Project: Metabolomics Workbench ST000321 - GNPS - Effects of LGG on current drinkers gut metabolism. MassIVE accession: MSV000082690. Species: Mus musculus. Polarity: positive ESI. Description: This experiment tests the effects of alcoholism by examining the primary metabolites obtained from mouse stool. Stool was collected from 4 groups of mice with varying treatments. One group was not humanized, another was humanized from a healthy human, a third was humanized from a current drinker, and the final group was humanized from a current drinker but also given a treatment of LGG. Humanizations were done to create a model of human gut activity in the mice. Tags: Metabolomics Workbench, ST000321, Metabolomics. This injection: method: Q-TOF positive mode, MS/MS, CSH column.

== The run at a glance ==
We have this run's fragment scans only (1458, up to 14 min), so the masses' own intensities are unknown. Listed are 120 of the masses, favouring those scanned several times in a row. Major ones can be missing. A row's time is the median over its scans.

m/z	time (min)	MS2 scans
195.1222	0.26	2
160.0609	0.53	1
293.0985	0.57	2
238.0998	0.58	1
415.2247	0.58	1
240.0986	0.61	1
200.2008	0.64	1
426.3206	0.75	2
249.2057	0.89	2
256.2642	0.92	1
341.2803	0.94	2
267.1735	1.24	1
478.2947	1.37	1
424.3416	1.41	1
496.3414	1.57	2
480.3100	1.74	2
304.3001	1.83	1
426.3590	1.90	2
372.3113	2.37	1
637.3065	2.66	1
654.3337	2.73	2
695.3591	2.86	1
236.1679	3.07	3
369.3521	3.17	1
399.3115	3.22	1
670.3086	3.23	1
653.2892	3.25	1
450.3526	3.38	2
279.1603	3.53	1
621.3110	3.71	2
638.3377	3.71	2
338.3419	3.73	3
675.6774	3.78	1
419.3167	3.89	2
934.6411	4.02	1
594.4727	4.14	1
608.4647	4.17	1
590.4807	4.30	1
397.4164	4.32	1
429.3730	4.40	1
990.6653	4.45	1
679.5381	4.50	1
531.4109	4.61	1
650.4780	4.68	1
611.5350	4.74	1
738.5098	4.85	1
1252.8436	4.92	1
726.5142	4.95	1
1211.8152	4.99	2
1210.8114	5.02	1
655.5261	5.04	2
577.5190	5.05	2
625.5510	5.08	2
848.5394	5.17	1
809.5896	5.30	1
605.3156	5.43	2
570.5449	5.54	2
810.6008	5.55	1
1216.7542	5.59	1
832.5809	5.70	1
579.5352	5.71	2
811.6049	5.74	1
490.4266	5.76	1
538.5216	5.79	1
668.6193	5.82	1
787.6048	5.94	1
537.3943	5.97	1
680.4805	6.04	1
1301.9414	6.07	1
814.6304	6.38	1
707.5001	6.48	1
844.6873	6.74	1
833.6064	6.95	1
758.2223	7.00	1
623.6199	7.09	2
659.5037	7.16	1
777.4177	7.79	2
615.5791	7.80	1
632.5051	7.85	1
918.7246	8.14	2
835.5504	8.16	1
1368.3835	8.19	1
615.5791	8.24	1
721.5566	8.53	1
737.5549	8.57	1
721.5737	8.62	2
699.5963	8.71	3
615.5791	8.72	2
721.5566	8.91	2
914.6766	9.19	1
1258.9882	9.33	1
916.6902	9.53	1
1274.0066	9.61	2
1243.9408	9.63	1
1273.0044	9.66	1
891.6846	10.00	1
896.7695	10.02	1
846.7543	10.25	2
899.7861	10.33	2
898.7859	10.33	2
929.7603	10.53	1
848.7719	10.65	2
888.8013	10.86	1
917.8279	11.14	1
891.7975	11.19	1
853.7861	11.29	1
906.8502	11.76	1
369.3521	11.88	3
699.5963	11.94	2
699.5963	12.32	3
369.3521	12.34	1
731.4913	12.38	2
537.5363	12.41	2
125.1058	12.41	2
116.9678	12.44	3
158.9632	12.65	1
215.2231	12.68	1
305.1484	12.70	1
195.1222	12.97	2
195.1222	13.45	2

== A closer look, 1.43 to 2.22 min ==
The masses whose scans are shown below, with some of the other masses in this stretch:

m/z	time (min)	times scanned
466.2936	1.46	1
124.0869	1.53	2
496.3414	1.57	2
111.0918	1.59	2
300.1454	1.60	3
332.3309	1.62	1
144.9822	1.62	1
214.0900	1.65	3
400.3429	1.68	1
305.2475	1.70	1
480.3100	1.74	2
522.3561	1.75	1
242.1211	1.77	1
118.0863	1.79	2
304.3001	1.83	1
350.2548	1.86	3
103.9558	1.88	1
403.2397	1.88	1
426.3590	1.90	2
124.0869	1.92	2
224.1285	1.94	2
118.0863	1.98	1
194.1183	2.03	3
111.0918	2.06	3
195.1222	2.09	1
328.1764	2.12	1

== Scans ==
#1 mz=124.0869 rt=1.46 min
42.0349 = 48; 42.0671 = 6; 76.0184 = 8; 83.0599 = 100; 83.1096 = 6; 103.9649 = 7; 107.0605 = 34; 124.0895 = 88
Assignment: Precursor loses NH3 to 107.0605. By mass alone: 107.0605 C6H7N2+, 83.0599 C4H7N2+.

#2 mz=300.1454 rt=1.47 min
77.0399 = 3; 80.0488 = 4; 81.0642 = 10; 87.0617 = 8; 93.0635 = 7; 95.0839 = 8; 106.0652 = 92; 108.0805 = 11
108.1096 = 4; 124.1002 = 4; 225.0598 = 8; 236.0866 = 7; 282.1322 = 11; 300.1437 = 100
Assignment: Ranked ion formulas (unconfirmed): C14H22NO6+ 0.74. If right, neutral C14H21NO6, [M+H]+. Under C14H22NO6+: assigned product ions: 282.1322 C14H20NO5+, 108.0805 C7H10N+, 106.0652 C7H8N+, 80.0488 C5H6N+.

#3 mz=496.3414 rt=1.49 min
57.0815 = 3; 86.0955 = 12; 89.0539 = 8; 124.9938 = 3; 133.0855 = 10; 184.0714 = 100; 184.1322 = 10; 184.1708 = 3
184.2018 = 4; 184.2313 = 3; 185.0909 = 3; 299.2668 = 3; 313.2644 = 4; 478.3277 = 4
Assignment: Tentative composition C24H51NO7P+. A better scan would help confirm this.

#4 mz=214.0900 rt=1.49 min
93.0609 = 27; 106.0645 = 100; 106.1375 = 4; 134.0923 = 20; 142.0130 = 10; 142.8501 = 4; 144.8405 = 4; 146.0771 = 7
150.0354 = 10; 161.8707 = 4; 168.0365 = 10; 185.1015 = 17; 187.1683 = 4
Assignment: Likely formula C10H15NO2S ([M+H]+, ion C10H16NO2S+). Estimated probability 0.88.
Fragment ions: m/z 106.0645 C7H8N+

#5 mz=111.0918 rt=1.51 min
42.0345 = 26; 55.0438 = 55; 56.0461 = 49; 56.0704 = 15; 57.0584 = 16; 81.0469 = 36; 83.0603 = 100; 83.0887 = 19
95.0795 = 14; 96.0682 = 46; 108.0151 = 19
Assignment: The ion is C6H11N2+. Some main peaks are unassigned, so the spectrum may be mixed.

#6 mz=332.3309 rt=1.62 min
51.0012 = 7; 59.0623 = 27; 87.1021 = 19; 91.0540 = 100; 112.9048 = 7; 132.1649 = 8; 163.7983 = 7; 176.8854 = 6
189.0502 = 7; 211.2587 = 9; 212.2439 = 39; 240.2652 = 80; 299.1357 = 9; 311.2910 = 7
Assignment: [M]+ of C23H42N; probably Benzyl-dimethyl-tetradecylammonium, CCCCCCCCCCCCCC[N+](C)(C)Cc1ccccc1 or a near isomer. Some main peaks are unassigned, so the spectrum may be mixed.

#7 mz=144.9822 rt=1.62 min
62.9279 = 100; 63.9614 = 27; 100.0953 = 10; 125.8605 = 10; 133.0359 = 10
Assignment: Reads as inorganic or metal-containing ion. Estimated probability 0.65.

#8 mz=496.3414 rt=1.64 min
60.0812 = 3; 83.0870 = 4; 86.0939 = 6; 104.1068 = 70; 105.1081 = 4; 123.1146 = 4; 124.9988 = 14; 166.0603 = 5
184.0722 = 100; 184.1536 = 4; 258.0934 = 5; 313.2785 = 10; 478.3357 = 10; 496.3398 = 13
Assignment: Fragments are those of a lysophosphatidylcholine. Mass fits LPC 16:0, C24H50NO7P, as [M+H]+.
Fragment ions: m/z 496.3398 C24H51NO7P+ precursor; m/z 184.0722 C5H15NO4P+; m/z 124.9988 C2H6O4P+; m/z 104.1068 C5H14NO+

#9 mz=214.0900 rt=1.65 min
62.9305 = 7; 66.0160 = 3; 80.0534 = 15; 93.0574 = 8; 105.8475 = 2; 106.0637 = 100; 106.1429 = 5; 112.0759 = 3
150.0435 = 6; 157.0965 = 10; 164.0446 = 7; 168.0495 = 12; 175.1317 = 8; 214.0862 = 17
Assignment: The ion is C10H16NO2S+. A better scan would help confirm this.

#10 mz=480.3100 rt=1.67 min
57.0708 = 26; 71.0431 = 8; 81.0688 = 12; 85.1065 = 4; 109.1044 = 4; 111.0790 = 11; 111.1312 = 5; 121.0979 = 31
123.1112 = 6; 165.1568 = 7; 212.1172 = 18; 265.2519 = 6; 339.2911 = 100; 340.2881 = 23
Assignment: Fragments are those of a lysophosphatidylethanolamine. Mass fits LPE 18:1, C23H46NO7P, as [M+H]+.
Fragment ions: m/z 265.2519 C18H33O+; m/z 81.0688 C6H9+

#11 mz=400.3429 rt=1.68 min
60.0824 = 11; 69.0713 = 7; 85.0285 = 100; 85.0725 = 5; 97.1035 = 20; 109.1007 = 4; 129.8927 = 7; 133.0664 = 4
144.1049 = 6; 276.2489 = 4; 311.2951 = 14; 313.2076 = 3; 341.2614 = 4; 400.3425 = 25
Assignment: The ion is C23H46NO4+. Estimated probability 0.98. Class: Fatty Acyls. A better scan would help confirm this.
Fragment ions: m/z 400.3425 C23H46NO4+ precursor; m/z 311.2951 C20H39O2+; m/z 109.1007 C8H13+; m/z 85.0285 C4H5O2+

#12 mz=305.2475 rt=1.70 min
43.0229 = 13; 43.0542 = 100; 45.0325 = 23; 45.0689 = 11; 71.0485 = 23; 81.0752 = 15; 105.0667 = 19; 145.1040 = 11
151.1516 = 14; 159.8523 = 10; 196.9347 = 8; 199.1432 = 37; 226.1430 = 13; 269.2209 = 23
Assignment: Tentative composition C20H33O2+. Estimated probability 0.80.
Fragment ions: m/z 71.0485 C4H7O+; m/z 45.0689 C3H9+; m/z 45.0325 C2H5O+; m/z 43.0542 C3H7+

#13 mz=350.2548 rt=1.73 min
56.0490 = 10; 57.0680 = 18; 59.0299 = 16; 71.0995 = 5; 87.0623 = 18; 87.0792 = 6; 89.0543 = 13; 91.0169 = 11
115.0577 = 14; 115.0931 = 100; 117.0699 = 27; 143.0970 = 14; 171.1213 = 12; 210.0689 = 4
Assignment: By mass alone: 117.0699 C9H9+, 56.0490 C3H6N+.

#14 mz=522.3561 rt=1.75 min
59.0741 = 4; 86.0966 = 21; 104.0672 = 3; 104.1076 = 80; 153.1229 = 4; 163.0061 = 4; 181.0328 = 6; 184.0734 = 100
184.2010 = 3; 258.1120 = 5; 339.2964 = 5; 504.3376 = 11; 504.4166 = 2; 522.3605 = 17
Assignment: [M+H]+ of LPC 18:1, C26H52NO7P (rule-based lipid annotation). The chain is known only by its carbons and double bonds.
Fragment ions: m/z 522.3605 C26H53NO7P+ precursor; m/z 184.0734 C5H15NO4P+; m/z 104.1076 C5H14NO+; m/z 86.0966 C5H12N+

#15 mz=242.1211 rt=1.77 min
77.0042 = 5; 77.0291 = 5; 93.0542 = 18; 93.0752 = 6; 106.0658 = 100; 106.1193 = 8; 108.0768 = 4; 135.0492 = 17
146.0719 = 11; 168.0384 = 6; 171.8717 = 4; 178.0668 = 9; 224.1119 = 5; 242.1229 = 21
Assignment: Likely formula C12H19NO2S ([M+H]+, ion C12H20NO2S+). A better scan would help confirm this. Estimated probability 0.90.
Fragment ions: m/z 242.1229 C12H20NO2S+ precursor; m/z 146.0719 C10H10O+•; m/z 106.0658 C7H8N+

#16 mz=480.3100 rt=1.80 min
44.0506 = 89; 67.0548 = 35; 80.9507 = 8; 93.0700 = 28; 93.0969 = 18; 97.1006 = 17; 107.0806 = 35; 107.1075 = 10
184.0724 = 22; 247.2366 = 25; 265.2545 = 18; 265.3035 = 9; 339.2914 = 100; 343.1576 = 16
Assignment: The ion is C23H47NO7P+.

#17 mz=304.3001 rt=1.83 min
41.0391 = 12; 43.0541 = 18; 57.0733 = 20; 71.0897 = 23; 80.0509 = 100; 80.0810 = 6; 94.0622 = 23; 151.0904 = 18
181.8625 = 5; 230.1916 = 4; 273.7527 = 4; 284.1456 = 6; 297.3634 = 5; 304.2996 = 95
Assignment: The ion is C21H38N+. A better scan would help confirm this.

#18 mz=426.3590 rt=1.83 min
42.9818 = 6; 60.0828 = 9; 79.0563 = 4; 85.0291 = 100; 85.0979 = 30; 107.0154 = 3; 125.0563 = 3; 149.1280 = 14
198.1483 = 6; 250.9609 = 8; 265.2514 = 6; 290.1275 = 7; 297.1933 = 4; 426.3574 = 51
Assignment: The ion is C25H48NO4+. Estimated probability 0.99.
Fragment ions: m/z 426.3574 C25H48NO4+ precursor; m/z 265.2514 C18H33O+; m/z 198.1483 C11H20NO2+; m/z 85.0291 C4H5O2+

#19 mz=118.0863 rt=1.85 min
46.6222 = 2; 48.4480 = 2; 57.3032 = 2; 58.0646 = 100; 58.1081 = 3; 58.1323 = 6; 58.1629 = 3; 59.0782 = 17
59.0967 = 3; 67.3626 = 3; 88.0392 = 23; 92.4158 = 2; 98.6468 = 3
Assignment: The ion is C5H12NO2+. Estimated probability 1.00.
Fragment ions: m/z 88.0392 C3H6NO2+; m/z 58.0646 C3H8N+

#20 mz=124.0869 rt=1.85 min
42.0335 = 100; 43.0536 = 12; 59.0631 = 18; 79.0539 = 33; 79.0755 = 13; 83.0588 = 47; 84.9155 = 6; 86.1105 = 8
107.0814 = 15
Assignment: The ion is C6H10N3+. A better scan would help confirm this.

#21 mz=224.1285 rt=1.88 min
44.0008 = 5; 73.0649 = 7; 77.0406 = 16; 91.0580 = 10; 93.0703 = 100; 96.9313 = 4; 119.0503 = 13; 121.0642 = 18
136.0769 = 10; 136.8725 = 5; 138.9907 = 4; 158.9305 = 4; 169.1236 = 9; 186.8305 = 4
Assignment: The ion is C12H18NO3+. Estimated probability 0.98.
Fragment ions: m/z 121.0642 C8H9O+; m/z 93.0703 C7H9+; m/z 73.0649 C4H9O+

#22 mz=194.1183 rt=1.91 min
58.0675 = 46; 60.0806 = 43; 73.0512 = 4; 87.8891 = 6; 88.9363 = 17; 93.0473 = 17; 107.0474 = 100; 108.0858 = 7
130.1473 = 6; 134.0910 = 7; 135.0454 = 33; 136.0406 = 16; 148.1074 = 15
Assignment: The ion is C11H16NO2+. Some main peaks are unassigned, so the spectrum may be mixed.

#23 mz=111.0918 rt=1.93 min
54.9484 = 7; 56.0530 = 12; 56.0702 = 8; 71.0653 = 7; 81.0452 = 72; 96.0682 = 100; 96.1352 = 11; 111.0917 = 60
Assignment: The ion is C6H11N2+. Estimated probability 1.00. Class: Azoles.
Fragment ions: m/z 111.0917 C6H11N2+ precursor; m/z 81.0452 C4H5N2+

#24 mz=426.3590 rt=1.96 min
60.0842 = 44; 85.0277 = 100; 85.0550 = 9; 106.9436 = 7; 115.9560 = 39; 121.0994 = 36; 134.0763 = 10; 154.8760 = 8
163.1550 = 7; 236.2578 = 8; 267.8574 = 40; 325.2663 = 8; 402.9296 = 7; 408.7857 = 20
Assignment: The ion is C25H48NO4+. Some main peaks are unassigned, so the spectrum may be mixed.

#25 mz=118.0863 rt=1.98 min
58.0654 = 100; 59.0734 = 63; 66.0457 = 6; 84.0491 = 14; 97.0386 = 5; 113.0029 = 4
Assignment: The ion is C5H12NO2+. Estimated probability 1.00. Class: Carboxylic acids and derivatives.
Fragment ions: m/z 58.0654 C3H8N+

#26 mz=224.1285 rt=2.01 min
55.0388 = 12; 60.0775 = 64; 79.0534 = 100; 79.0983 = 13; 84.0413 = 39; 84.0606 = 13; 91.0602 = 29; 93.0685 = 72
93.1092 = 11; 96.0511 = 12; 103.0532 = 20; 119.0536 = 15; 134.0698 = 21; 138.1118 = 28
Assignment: Tentative composition C12H18NO3+.

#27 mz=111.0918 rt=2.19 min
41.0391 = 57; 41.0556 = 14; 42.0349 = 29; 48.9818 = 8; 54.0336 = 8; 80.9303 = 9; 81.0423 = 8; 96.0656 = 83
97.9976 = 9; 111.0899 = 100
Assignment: By mass alone: 54.0336 C3H4N+, 41.0391 C3H5+.

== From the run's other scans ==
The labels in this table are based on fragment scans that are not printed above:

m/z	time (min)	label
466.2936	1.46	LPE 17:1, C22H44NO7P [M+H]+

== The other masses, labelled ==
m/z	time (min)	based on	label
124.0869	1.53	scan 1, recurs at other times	unknown (perhaps background, or a peak's tail)
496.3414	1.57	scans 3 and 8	LPC 16:0, C24H50NO7P [M+H]+
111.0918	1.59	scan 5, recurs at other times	probably C6H11N2+ (the spectrum may be mixed) (perhaps background, or a peak's tail)
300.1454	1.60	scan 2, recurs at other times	unknown (perhaps background, or a peak's tail)
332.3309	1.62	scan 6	likely Benzyl-dimethyl-tetradecylammonium or an isomer, C23H42N [M]+ (the spectrum may be mixed), usually a lab contaminant
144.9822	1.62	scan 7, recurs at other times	probably an inorganic or metal-containing ion (perhaps background, or a peak's tail)
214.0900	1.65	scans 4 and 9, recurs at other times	probably C10H15NO2S [M+H]+ (perhaps background, or a peak's tail)
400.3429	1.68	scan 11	probably C23H46NO4+
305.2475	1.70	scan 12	tentatively C20H33O2+
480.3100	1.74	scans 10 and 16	LPE 18:1, C23H46NO7P [M+H]+
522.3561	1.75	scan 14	LPC 18:1, C26H52NO7P [M+H]+
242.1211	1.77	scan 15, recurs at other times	probably C12H19NO2S [M+H]+ (perhaps background, or a peak's tail)
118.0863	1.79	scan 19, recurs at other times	C5H12NO2+ (perhaps background, or a peak's tail)
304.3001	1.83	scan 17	probably C21H38N+
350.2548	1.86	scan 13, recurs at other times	unknown (perhaps background, or a peak's tail)
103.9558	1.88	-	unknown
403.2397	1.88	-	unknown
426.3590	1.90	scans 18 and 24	C25H48NO4+
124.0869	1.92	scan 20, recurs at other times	probably C6H10N3+ (perhaps background, or a peak's tail)
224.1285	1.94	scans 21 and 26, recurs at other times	C12H18NO3+ (perhaps background, or a peak's tail)
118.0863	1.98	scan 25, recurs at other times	C5H12NO2+ (perhaps background, or a peak's tail)
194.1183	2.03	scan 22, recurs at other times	probably C11H16NO2+ (the spectrum may be mixed) (perhaps background, or a peak's tail)
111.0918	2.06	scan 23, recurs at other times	C6H11N2+ (perhaps background, or a peak's tail)
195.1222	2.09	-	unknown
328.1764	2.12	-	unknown